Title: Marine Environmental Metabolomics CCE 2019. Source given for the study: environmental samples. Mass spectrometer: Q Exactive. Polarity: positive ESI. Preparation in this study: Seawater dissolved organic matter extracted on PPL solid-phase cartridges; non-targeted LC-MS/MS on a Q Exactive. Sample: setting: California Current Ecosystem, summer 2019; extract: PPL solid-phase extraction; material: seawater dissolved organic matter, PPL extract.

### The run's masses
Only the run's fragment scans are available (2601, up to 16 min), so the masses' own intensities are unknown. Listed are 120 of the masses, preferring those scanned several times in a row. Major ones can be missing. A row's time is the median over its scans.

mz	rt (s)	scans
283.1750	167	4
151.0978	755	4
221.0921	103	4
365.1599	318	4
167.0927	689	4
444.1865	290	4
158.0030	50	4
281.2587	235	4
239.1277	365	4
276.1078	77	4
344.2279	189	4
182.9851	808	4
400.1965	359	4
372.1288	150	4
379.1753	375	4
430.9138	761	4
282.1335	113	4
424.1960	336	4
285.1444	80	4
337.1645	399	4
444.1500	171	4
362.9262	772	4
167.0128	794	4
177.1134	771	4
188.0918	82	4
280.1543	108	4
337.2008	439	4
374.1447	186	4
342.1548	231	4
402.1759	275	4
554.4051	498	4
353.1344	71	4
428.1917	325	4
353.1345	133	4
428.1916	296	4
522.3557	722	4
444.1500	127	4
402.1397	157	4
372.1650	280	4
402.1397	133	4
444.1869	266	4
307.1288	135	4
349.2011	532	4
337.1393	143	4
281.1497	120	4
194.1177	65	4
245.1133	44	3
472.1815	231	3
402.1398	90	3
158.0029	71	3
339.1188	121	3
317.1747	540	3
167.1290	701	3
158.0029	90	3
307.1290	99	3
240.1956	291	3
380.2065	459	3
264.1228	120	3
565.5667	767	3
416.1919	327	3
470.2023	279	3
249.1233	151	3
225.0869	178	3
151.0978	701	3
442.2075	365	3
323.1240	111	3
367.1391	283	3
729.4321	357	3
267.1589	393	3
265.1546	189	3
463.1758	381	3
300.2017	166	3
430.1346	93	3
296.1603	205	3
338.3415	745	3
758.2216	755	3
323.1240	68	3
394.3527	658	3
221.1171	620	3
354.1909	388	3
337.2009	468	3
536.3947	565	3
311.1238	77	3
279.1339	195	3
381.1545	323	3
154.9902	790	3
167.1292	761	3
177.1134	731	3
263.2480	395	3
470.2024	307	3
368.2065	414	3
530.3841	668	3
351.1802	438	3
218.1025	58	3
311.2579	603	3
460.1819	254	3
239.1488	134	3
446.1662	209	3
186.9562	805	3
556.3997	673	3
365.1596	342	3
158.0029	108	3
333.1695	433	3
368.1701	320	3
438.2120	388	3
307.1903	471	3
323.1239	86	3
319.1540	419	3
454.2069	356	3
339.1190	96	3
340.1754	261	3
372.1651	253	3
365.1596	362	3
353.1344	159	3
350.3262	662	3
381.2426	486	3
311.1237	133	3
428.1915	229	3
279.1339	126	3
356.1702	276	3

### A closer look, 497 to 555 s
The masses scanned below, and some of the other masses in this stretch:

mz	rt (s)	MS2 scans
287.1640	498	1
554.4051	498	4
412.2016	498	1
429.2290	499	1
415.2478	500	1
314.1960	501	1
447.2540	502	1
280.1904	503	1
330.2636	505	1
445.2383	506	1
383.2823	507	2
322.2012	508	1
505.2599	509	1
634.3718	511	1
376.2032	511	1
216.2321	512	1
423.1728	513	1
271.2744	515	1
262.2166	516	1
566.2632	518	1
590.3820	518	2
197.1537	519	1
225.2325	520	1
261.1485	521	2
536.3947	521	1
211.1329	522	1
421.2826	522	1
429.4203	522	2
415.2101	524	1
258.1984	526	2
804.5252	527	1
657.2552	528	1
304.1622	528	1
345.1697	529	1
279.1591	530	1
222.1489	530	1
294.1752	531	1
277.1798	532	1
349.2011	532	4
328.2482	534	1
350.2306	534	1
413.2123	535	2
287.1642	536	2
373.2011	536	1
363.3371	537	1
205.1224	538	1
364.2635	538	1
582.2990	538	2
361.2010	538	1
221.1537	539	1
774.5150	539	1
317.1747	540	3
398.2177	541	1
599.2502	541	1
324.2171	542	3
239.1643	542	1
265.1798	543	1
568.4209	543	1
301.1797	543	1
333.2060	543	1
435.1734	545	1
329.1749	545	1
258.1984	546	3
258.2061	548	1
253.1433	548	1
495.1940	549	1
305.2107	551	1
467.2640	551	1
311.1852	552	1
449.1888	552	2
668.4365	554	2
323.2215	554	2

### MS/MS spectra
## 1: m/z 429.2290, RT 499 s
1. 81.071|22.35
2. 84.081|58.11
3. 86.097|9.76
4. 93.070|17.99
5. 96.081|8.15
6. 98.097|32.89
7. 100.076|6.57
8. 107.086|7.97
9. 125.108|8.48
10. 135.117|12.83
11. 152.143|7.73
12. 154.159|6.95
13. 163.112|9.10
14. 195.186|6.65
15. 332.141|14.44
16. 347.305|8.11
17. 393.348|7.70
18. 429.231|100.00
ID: Ion C23H30FN4O3+; neutral C23H29FN4O3, RDBE 11; structure open.
Annotated peaks:
  81.071: C6H9+
  84.081: C5H10N+
  86.097: C5H12N+
  96.081: C6H10N+
  98.097: C6H12N+
  100.076: C5H10NO+
  107.086: C8H11+
  125.108: C7H13N2+
  135.117: C10H15+
  152.143: C10H18N+
  154.159: C10H20N+
  163.112: C11H15O+
  195.186: C12H23N2+
  332.141: C17H19FN3O3+ (C6H11N lost)
  429.231: precursor

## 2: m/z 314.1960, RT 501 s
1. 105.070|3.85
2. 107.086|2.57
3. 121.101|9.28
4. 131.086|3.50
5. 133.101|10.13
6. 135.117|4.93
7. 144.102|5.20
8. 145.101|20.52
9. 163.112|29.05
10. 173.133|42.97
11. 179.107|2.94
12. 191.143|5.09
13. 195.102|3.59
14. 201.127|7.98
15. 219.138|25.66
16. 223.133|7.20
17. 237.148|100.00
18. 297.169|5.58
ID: Likely formula C16H24O5 ([M+NH4]+, ion C16H28NO5+). Confidence 0.99.
Annotated peaks:
  135.117: C10H15+ (C6H13NO5 lost)
  163.112: C11H15O+ (C5H13NO4 lost)
  173.133: C13H17+
  191.143: C13H19O+ (C3H9NO4 lost)
  201.127: C14H17O+
  219.138: C14H19O2+
  223.133: C13H19O3+ (C3H9NO2 lost)
  237.148: C14H21O3+ (C2H7NO2 lost)

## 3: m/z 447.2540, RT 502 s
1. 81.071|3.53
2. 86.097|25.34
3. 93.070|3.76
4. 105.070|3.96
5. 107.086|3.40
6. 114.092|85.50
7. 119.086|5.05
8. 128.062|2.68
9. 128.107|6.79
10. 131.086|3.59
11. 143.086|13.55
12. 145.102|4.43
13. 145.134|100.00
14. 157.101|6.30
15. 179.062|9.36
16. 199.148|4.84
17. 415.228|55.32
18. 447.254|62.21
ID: By mass alone: 157.101 C12H13+, 145.134 C7H17N2O+, 143.086 C11H11+, 128.107 C7H14NO+, 119.086 C9H11+, 114.092 C6H12NO+, 86.097 C5H12N+.

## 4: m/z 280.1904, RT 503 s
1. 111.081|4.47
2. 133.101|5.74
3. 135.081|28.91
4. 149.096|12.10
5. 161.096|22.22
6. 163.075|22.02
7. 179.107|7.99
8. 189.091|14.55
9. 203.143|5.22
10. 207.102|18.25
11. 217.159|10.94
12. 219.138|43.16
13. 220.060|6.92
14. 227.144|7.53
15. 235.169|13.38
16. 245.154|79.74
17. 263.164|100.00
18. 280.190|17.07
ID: Likely formula C16H22O3 ([M+NH4]+, ion C16H26NO3+). Confidence 0.99.
Annotated peaks:
  111.081: C7H11O+ (C9H15NO2 lost)
  135.081: C9H11O+ (C7H15NO2 lost)
  149.096: C10H13O+ (C6H13NO2 lost)
  161.096: C11H13O+ (C5H13NO2 lost)
  163.075: C10H11O2+ (C6H15NO lost)
  179.107: C11H15O2+ (C5H11NO lost)
  203.143: C14H19O+ (C2H7NO2 lost)
  207.102: C12H15O3+ (C4H11N lost)
  217.159: C15H21O+ (CH5NO2 lost)
  219.138: C14H19O2+ (C2H7NO lost)
  227.144: C16H19O+ (2 H2O + NH3 lost)
  235.169: C15H23O2+ (CH3NO lost)
  245.154: C16H21O2+ (H2O + NH3 lost)
  263.164: C16H23O3+ (NH3 lost)
  280.190: precursor

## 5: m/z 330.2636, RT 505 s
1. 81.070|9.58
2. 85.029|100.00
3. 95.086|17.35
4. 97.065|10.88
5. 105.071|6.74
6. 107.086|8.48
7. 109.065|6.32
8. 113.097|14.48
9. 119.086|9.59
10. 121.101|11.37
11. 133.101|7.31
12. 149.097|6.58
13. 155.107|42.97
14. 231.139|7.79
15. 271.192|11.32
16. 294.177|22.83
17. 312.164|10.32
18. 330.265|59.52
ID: Ion formula probably C18H36NO4+. Confidence 0.60. Class: Fatty Acyls.
Annotated peaks:
  81.070: C6H9+
  85.029: C4H5O2+
  95.086: C7H11+
  97.065: C6H9O+
  105.071: C8H9+
  107.086: C8H11+
  109.065: C7H9O+
  113.097: C7H13O+
  119.086: C9H11+
  149.097: C10H13O+
  155.107: C9H15O2+ (C9H21NO2 lost)
  271.192: C15H27O4+ (C3H9N lost)
  330.265: precursor

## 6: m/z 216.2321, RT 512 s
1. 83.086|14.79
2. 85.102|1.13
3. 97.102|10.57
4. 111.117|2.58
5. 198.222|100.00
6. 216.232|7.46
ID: Ion formula C13H30NO+; adduct and structure open. Confidence 1.00.
Annotated peaks:
  83.086: C6H11+
  97.102: C7H13+
  198.222: C13H28N+ (H2O lost)
  216.232: precursor

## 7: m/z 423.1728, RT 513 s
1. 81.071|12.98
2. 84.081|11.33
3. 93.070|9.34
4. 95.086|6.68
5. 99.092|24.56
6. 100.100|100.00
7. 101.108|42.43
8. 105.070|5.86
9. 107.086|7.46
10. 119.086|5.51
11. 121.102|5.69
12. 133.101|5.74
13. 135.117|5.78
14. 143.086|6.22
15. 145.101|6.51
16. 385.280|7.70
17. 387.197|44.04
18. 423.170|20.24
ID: Neutral losses: HCl to 387.197. By mass alone: 143.086 C11H11+, 135.117 C10H15+, 119.086 C9H11+, 107.086 C8H11+, 105.070 C8H9+, 101.108 C5H13N2+, 99.092 C5H11N2+, 95.086 C7H11+, 93.070 C7H9+, 84.081 C5H10N+, 81.071 C6H9+.

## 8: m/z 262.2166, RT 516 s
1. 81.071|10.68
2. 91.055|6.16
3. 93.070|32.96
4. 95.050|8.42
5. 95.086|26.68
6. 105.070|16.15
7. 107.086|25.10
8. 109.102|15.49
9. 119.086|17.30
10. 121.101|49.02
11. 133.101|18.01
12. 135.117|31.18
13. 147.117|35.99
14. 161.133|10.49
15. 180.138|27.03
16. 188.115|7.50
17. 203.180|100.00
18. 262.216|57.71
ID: Ion formula C17H28NO+; adduct and structure open. Confidence 0.98.
Annotated peaks:
  81.071: C6H9+ (C11H19NO lost)
  91.055: C7H7+ (C10H21NO lost)
  93.070: C7H9+ (C10H19NO lost)
  95.050: C6H7O+ (C11H21N lost)
  95.086: C7H11+ (C10H17NO lost)
  105.070: C8H9+ (C9H19NO lost)
  107.086: C8H11+ (C9H17NO lost)
  109.102: C8H13+ (C9H15NO lost)
  119.086: C9H11+ (C8H17NO lost)
  135.117: C10H15+ (C7H13NO lost)
  147.117: C11H15+ (C6H13NO lost)
  161.133: C12H17+ (C5H11NO lost)
  180.138: C11H18NO+ (C6H10 lost)
  203.180: C15H23+ (C2H5NO lost)
  262.216: precursor

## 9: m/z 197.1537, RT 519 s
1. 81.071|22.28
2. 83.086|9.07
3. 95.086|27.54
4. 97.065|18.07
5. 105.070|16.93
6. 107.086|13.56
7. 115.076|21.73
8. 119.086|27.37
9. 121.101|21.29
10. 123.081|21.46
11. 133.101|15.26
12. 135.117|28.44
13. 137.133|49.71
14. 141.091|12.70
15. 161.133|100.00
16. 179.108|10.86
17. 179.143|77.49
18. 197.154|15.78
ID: Level 3: related to the [M+H-H2O]+ ion of 3-hydroxylauric acid, CCCCCCCCCC(O)CC(=O)O, with -H2 (-2.0157 Da). (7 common, 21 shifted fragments) That gives C12H21O2+. The scaffold is a hypothesis.
Annotated peaks:
  81.071: C6H9+ (C6H12O2 lost)
  83.086: C6H11+ (C6H10O2 lost)
  95.086: C7H11+ (C5H10O2 lost)
  97.065: C6H9O+ (C6H12O lost)
  105.070: C8H9+
  107.086: C8H11+ (C4H10O2 lost)
  115.076: C6H11O2+ (C6H10 lost)
  119.086: C9H11+
  123.081: C8H11O+ (C4H10O lost)
  135.117: C10H15+ (C2H6O2 lost)
  137.133: C10H17+ (C2H4O2 lost)
  141.091: C8H13O2+ (C4H8 lost)
  161.133: C12H17+ (2 H2O lost)
  179.143: C12H19O+ (H2O lost)
  197.154: precursor

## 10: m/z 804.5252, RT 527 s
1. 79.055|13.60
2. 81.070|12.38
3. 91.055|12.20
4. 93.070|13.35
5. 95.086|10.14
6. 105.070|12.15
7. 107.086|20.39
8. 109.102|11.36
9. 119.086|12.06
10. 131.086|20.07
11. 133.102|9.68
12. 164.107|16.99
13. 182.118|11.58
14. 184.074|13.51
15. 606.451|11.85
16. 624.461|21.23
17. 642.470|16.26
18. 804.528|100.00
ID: By mass alone: 164.107 C10H14NO+, 131.086 C10H11+, 119.086 C9H11+, 109.102 C8H13+, 107.086 C8H11+, 105.070 C8H9+, 95.086 C7H11+, 93.070 C7H9+, 91.055 C7H7+, 81.070 C6H9+, 79.055 C6H7+.

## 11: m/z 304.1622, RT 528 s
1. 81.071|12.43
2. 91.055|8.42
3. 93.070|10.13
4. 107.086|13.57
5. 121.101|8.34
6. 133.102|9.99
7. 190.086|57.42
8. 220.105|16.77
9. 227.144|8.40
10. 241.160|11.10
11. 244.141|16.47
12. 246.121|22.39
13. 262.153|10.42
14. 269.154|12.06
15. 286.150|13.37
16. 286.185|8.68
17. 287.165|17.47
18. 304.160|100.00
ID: Ion formula probably C18H23O4+. What was isolated is the M+1 isotope of that ion.

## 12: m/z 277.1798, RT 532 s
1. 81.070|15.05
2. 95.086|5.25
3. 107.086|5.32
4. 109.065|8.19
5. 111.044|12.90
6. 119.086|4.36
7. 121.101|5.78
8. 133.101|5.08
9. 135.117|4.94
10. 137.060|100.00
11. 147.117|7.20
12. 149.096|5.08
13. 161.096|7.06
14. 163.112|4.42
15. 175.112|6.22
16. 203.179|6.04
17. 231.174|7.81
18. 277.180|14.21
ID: Ion formula C17H25O3+; adduct and structure open. Confidence 1.00.
Annotated peaks:
  81.070: C6H9+ (C11H16O3 lost)
  95.086: C7H11+ (C10H14O3 lost)
  107.086: C8H11+ (C9H14O3 lost)
  109.065: C7H9O+ (C10H16O2 lost)
  111.044: C6H7O2+ (C11H18O lost)
  119.086: C9H11+ (C8H14O3 lost)
  135.117: C10H15+ (C7H10O3 lost)
  137.060: C8H9O2+ (C9H16O lost)
  147.117: C11H15+ (C6H10O3 lost)
  149.096: C10H13O+ (C7H12O2 lost)
  161.096: C11H13O+ (C6H12O2 lost)
  163.112: C11H15O+ (C6H10O2 lost)
  175.112: C12H15O+ (C5H10O2 lost)
  203.179: C15H23+ (C2H2O3 lost)
  231.174: C16H23O+ (CH2O2 lost)
  277.180: precursor

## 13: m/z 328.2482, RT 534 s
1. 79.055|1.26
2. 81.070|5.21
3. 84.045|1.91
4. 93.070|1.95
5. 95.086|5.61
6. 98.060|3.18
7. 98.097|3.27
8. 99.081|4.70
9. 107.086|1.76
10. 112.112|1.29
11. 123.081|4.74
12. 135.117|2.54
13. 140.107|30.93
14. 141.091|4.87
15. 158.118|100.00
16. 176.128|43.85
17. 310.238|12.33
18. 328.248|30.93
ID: [M+H]+ of C18H33NO4; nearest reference CC(C)CC1NC(=O)CCCCCCCC(C)OC(=O)CC1O, or a close isomer.
Annotated peaks:
  107.086: C8H11+
  112.112: C7H14N+
  123.081: C8H11O+
  135.117: C10H15+ (C8H19NO4 lost)
  140.107: C8H14NO+ (C10H20O3 lost)
  158.118: C8H16NO2+ (C10H18O2 lost)
  176.128: C8H18NO3+ (C10H16O lost)
  328.248: precursor

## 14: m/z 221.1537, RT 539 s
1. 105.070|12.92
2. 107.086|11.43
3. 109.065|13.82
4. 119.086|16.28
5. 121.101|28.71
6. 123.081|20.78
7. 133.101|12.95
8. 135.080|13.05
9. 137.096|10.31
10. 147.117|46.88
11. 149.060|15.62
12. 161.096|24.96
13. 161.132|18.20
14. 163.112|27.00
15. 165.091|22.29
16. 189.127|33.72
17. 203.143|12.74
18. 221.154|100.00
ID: Ion formula C14H21O2+; adduct and structure open. Confidence 1.00.
Annotated peaks:
  105.070: C8H9+ (C6H12O2 lost)
  107.086: C8H11+ (C6H10O2 lost)
  109.065: C7H9O+ (C7H12O lost)
  119.086: C9H11+ (C5H10O2 lost)
  123.081: C8H11O+ (C6H10O lost)
  135.080: C9H11O+ (C5H10O lost)
  137.096: C9H13O+ (C5H8O lost)
  147.117: C11H15+ (C3H6O2 lost)
  149.060: C9H9O2+ (C5H12 lost)
  161.096: C11H13O+ (C3H8O lost)
  161.132: C12H17+ (C2H4O2 lost)
  163.112: C11H15O+ (C3H6O lost)
  165.091: C10H13O2+ (C4H8 lost)
  189.127: C13H17O+ (CH4O lost)
  203.143: C14H19O+ (H2O lost)
  221.154: precursor

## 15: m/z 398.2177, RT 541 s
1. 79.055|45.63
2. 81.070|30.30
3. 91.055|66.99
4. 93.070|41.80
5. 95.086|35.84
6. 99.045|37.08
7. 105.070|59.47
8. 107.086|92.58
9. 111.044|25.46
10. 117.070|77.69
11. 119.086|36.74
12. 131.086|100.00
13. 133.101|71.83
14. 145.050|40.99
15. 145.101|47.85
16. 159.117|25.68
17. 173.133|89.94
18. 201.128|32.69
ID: Likely formula C20H28O7 ([M+NH4]+, ion C20H32NO7+). Confidence 0.97.
Annotated peaks:
  79.055: C6H7+
  81.070: C6H9+
  91.055: C7H7+
  93.070: C7H9+
  95.086: C7H11+
  99.045: C5H7O2+
  105.070: C8H9+
  107.086: C8H11+
  111.044: C6H7O2+
  117.070: C9H9+
  119.086: C9H11+
  131.086: C10H11+
  145.050: C6H9O4+
  159.117: C12H15+
  173.133: C13H17+
  201.128: C14H17O+ (C6H15NO6 lost)

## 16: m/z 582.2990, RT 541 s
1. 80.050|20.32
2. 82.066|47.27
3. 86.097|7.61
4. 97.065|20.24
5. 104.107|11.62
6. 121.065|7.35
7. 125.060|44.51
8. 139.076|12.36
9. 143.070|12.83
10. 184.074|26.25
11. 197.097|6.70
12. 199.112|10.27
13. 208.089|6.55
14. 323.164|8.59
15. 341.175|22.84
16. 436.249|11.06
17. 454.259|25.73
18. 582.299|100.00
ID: Formula candidates: C33H45NO6P+ 0.25. By mass alone: 143.070 C7H11O3+, 125.060 C7H9O2+, 121.065 C8H9O+, 104.107 C5H14NO+, 97.065 C6H9O+, 86.097 C5H12N+, 82.066 C5H8N+, 80.050 C5H6N+.

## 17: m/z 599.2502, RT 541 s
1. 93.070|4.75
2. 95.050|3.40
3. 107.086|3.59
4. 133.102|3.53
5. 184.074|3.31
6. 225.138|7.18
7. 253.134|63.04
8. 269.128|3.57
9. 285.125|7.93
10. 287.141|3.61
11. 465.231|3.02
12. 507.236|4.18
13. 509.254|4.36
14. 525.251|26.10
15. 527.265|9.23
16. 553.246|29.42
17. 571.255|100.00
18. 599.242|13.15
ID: Ion formula C33H35N4O7+; adduct and structure open. Confidence 0.97. Class: Tetrapyrroles and derivatives.
Annotated peaks:
  93.070: C7H9+
  225.138: C15H17N2+
  253.134: C16H17N2O+
  285.125: C16H17N2O3+
  525.251: C31H33N4O4+ (C2H2O3 lost)
  553.246: C32H33N4O5+ (CH2O2 lost)
  571.255: C32H35N4O6+ (CO lost)

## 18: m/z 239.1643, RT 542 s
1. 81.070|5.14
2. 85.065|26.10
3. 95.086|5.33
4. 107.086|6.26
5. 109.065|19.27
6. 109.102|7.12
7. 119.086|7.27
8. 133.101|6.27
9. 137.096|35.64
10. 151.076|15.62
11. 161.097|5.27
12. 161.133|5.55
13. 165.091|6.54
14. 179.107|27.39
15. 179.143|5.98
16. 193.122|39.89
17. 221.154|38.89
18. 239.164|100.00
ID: Likely formula C14H22O3 ([M+H]+, ion C14H23O3+). Confidence 0.98.
Annotated peaks:
  81.070: C6H9+ (C8H14O3 lost)
  85.065: C5H9O+ (C9H14O2 lost)
  95.086: C7H11+ (C7H12O3 lost)
  107.086: C8H11+ (C6H12O3 lost)
  109.065: C7H9O+ (C7H14O2 lost)
  109.102: C8H13+ (C6H10O3 lost)
  119.086: C9H11+ (C5H12O3 lost)
  137.096: C9H13O+ (C5H10O2 lost)
  151.076: C9H11O2+ (C5H12O lost)
  161.097: C11H13O+
  161.133: C12H17+ (C2H6O3 lost)
  165.091: C10H13O2+ (C4H10O lost)
  179.107: C11H15O2+ (C3H8O lost)
  179.143: C12H19O+ (C2H4O2 lost)
  193.122: C12H17O2+ (C2H6O lost)
  221.154: C14H21O2+ (H2O lost)
  239.164: precursor

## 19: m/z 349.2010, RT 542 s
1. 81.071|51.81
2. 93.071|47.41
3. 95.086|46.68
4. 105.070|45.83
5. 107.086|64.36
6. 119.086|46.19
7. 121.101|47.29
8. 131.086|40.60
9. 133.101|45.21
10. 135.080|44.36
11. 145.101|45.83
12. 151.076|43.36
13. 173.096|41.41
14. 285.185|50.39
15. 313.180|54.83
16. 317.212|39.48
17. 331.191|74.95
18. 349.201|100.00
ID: Likely formula C20H28O5 ([M+H]+, ion C20H29O5+). Confidence 0.84.
Annotated peaks:
  81.071: C6H9+
  93.071: C7H9+
  95.086: C7H11+
  105.070: C8H9+
  107.086: C8H11+
  119.086: C9H11+
  131.086: C10H11+
  135.080: C9H11O+
  151.076: C9H11O2+ (C11H18O3 lost)
  173.096: C12H13O+ (C8H16O4 lost)
  285.185: C19H25O2+ (CH2O2 + H2O lost)
  313.180: C20H25O3+ (2 H2O lost)
  331.191: C20H27O4+ (H2O lost)
  349.201: precursor

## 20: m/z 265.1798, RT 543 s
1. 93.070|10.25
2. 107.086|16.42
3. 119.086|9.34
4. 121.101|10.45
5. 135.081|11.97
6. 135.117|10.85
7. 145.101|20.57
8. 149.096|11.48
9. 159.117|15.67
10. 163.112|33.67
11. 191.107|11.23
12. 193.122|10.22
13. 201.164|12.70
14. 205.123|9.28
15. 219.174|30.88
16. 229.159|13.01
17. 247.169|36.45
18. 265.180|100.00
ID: Ion formula C16H25O3+; adduct and structure open. Confidence 0.99.
Annotated peaks:
  93.070: C7H9+ (C9H16O3 lost)
  107.086: C8H11+ (C8H14O3 lost)
  119.086: C9H11+ (C7H14O3 lost)
  135.081: C9H11O+ (C7H14O2 lost)
  135.117: C10H15+ (C6H10O3 lost)
  149.096: C10H13O+ (C6H12O2 lost)
  159.117: C12H15+ (C4H10O3 lost)
  163.112: C11H15O+ (C5H10O2 lost)
  191.107: C12H15O2+ (C4H10O lost)
  193.122: C12H17O2+ (C4H8O lost)
  201.164: C15H21+ (CH2O2 + H2O lost)
  205.123: C13H17O2+ (C3H8O lost)
  219.174: C15H23O+ (CH2O2 lost)
  229.159: C16H21O+ (2 H2O lost)
  247.169: C16H23O2+ (H2O lost)
  265.180: precursor

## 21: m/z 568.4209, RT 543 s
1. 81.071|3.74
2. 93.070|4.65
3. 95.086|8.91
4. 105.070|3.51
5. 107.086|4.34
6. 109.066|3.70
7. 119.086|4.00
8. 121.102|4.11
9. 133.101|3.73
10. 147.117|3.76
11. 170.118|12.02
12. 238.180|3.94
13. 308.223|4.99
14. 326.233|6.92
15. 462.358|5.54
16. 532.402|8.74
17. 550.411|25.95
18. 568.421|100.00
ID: Ion formula C32H58NO7+; adduct and structure open. Confidence 0.99.
Annotated peaks:
  81.071: C6H9+
  93.070: C7H9+
  95.086: C7H11+
  105.070: C8H9+
  107.086: C8H11+
  109.066: C7H9O+
  119.086: C9H11+
  147.117: C11H15+
  170.118: C9H16NO2+
  308.223: C18H30NO3+
  326.233: C18H32NO4+
  462.358: C28H48NO4+ (C4H10O3 lost)
  532.402: C32H54NO5+ (2 H2O lost)
  550.411: C32H56NO6+ (H2O lost)
  568.421: precursor

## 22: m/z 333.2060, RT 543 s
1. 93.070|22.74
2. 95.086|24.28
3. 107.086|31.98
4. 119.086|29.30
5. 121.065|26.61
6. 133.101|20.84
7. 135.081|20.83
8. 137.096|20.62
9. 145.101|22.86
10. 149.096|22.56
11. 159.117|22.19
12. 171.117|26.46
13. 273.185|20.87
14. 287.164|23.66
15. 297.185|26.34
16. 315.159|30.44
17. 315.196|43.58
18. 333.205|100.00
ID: Ion formula C20H29O4+; adduct and structure open. Confidence 1.00.
Annotated peaks:
  93.070: C7H9+
  95.086: C7H11+
  107.086: C8H11+
  119.086: C9H11+
  121.065: C8H9O+
  135.081: C9H11O+ (C11H18O3 lost)
  137.096: C9H13O+ (C11H16O3 lost)
  149.096: C10H13O+ (C10H16O3 lost)
  159.117: C12H15+ (C8H14O4 lost)
  171.117: C13H15+ (C7H14O4 lost)
  273.185: C18H25O2+ (C2H4O2 lost)
  287.164: C18H23O3+ (C2H6O lost)
  297.185: C20H25O2+ (2 H2O lost)
  315.196: C20H27O3+ (H2O lost)
  333.205: precursor

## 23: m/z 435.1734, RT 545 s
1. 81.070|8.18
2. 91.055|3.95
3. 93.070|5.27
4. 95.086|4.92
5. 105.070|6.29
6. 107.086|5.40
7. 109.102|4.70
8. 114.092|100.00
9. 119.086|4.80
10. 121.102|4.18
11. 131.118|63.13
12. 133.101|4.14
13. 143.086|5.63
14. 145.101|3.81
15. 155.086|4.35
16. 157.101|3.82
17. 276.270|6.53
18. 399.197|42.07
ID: Neutral losses: HCl to 399.197. By mass alone: 143.086 C11H11+, 131.118 C6H15N2O+, 114.092 C6H12NO+, 107.086 C8H11+, 105.070 C8H9+, 93.070 C7H9+, 81.070 C6H9+.

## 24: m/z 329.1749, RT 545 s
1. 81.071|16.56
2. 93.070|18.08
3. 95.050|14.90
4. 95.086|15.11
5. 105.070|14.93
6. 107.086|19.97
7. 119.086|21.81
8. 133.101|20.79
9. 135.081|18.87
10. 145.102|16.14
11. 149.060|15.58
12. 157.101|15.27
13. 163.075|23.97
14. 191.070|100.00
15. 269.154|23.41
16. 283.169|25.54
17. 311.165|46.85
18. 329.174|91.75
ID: Ion formula C20H25O4+; adduct and structure open. Confidence 1.00.
Annotated peaks:
  81.071: C6H9+
  93.070: C7H9+
  95.050: C6H7O+
  95.086: C7H11+
  105.070: C8H9+
  107.086: C8H11+
  119.086: C9H11+
  135.081: C9H11O+ (C11H14O3 lost)
  149.060: C9H9O2+ (C11H16O2 lost)
  157.101: C12H13+ (C8H12O4 lost)
  163.075: C10H11O2+ (C10H14O2 lost)
  191.070: C11H11O3+ (C9H14O lost)
  269.154: C18H21O2+ (C2H4O2 lost)
  283.169: C19H23O2+ (CH2O2 lost)
  311.165: C20H23O3+ (H2O lost)
  329.174: precursor

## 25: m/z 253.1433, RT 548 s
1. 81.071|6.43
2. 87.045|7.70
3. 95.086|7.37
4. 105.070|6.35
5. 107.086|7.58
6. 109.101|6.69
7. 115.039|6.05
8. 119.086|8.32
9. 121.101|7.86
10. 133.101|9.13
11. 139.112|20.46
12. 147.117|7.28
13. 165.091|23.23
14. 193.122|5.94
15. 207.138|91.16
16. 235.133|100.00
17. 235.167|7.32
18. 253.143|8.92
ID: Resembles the [M+H]+ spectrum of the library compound (CC(C(=O)O)=C1CCC2(C)CCC(O)C(C)C2C1=O, m/z 267.1591); the precursor differs by -CH2. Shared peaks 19, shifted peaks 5. So [M+H]+ of C14H20O4. The link is tentative.
Annotated peaks:
  81.071: C6H9+ (C8H12O4 lost)
  95.086: C7H11+ (C7H10O4 lost)
  105.070: C8H9+ (C6H12O4 lost)
  107.086: C8H11+ (C6H10O4 lost)
  109.101: C8H13+ (C6H8O4 lost)
  119.086: C9H11+ (C5H10O4 lost)
  147.117: C11H15+ (C3H6O4 lost)
  207.138: C13H19O2+ (CH2O2 lost)
  235.133: C14H19O3+ (H2O lost)
  253.143: precursor

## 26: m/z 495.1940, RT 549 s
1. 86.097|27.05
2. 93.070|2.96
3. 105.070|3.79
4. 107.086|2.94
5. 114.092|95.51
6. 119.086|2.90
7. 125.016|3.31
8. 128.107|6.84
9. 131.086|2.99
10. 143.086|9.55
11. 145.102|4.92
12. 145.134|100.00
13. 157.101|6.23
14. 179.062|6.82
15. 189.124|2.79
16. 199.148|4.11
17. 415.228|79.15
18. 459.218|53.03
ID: Neutral losses: HCl to 459.218, HPO3 to 415.228. By mass alone: 157.101 C12H13+, 145.134 C7H17N2O+, 143.086 C11H11+, 128.107 C7H14NO+, 114.092 C6H12NO+, 86.097 C5H12N+.

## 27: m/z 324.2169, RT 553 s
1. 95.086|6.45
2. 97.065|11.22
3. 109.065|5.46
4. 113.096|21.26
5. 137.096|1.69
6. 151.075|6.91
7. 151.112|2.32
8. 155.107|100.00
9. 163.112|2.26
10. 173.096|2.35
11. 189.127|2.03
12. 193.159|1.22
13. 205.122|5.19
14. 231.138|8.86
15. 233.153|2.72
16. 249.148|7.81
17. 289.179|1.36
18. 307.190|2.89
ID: Ion formula C18H30NO4+; adduct and structure open. Confidence 1.00.
Annotated peaks:
  95.086: C7H11+
  97.065: C6H9O+
  109.065: C7H9O+
  113.096: C7H13O+
  151.075: C9H11O2+ (C9H19NO2 lost)
  155.107: C9H15O2+ (C9H15NO2 lost)
  205.122: C13H17O2+ (C5H13NO2 lost)
  231.138: C15H19O2+
  249.148: C15H21O3+ (C3H9NO lost)

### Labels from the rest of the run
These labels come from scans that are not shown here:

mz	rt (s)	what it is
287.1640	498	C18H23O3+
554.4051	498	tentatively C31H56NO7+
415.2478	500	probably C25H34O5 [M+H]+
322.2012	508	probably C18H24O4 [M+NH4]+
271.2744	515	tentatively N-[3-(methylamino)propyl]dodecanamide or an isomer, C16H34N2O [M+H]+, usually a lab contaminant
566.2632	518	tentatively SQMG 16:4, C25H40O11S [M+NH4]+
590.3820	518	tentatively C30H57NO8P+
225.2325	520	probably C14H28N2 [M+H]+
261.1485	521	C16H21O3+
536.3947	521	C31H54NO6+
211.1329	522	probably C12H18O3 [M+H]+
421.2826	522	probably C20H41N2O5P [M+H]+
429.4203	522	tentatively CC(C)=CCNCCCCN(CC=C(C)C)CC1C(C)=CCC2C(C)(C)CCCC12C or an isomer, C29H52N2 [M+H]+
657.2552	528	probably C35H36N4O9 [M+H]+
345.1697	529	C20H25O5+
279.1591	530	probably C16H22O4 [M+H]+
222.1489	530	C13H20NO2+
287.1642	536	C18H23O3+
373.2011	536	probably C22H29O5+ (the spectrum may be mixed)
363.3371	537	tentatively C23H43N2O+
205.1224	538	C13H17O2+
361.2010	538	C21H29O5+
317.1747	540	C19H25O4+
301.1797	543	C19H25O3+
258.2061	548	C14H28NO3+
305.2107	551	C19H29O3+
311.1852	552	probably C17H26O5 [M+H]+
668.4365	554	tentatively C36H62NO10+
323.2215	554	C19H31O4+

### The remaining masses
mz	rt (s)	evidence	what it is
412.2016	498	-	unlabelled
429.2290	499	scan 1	C23H30FN4O3+
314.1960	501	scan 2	probably C16H24O5 [M+NH4]+
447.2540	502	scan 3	unlabelled
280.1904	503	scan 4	probably C16H22O3 [M+NH4]+
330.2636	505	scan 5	tentatively C18H36NO4+
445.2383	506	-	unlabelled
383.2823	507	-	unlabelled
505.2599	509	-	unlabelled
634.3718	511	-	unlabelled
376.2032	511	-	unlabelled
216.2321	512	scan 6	C13H30NO+
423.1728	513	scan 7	unlabelled
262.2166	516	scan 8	C17H28NO+
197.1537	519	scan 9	C12H21O2+
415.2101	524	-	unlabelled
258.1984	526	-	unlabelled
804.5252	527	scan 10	unlabelled
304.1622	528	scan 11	perhaps an isotope peak of C18H23O4+
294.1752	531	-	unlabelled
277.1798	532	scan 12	C17H25O3+
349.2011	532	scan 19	probably C20H28O5 [M+H]+
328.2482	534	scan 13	tentatively CC(C)CC1NC(=O)CCCCCCCC(C)OC(=O)CC1O or an isomer, C18H33NO4 [M+H]+
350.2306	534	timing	probably [M+Na]+ of the molecule that gives 328.2482 (tentatively CC(C)CC1NC(=O)CCCCCCCC(C)OC(=O)CC1O or an isomer)
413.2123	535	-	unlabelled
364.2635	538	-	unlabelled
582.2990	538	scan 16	unlabelled
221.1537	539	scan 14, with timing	probably [M+H-H2O]+ of the molecule that gives 239.1643 (C14H22O3)
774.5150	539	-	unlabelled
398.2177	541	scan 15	probably C20H28O7 [M+NH4]+
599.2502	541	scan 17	C33H35N4O7+
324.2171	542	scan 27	C18H30NO4+
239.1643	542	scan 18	probably C14H22O3 [M+H]+
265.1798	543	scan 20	C16H25O3+
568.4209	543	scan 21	C32H58NO7+
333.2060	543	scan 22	C20H29O4+
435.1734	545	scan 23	unlabelled
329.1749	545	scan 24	C20H25O4+
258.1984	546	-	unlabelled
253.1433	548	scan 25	probably C14H20O4 [M+H]+
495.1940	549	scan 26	unlabelled
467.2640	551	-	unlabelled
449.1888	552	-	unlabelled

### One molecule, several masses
- At 534 s, 2 masses probably come from one molecule, tentatively CC(C)CC1NC(=O)CCCCCCCC(C)OC(=O)CC1O or an isomer (C18H33NO4): 328.2482 [M+H]+ and 350.2306 [M+Na]+.
- At 542 s, 2 masses probably come from one molecule, C14H22O3: 239.1643 [M+H]+ and 221.1537 [M+H-H2O]+.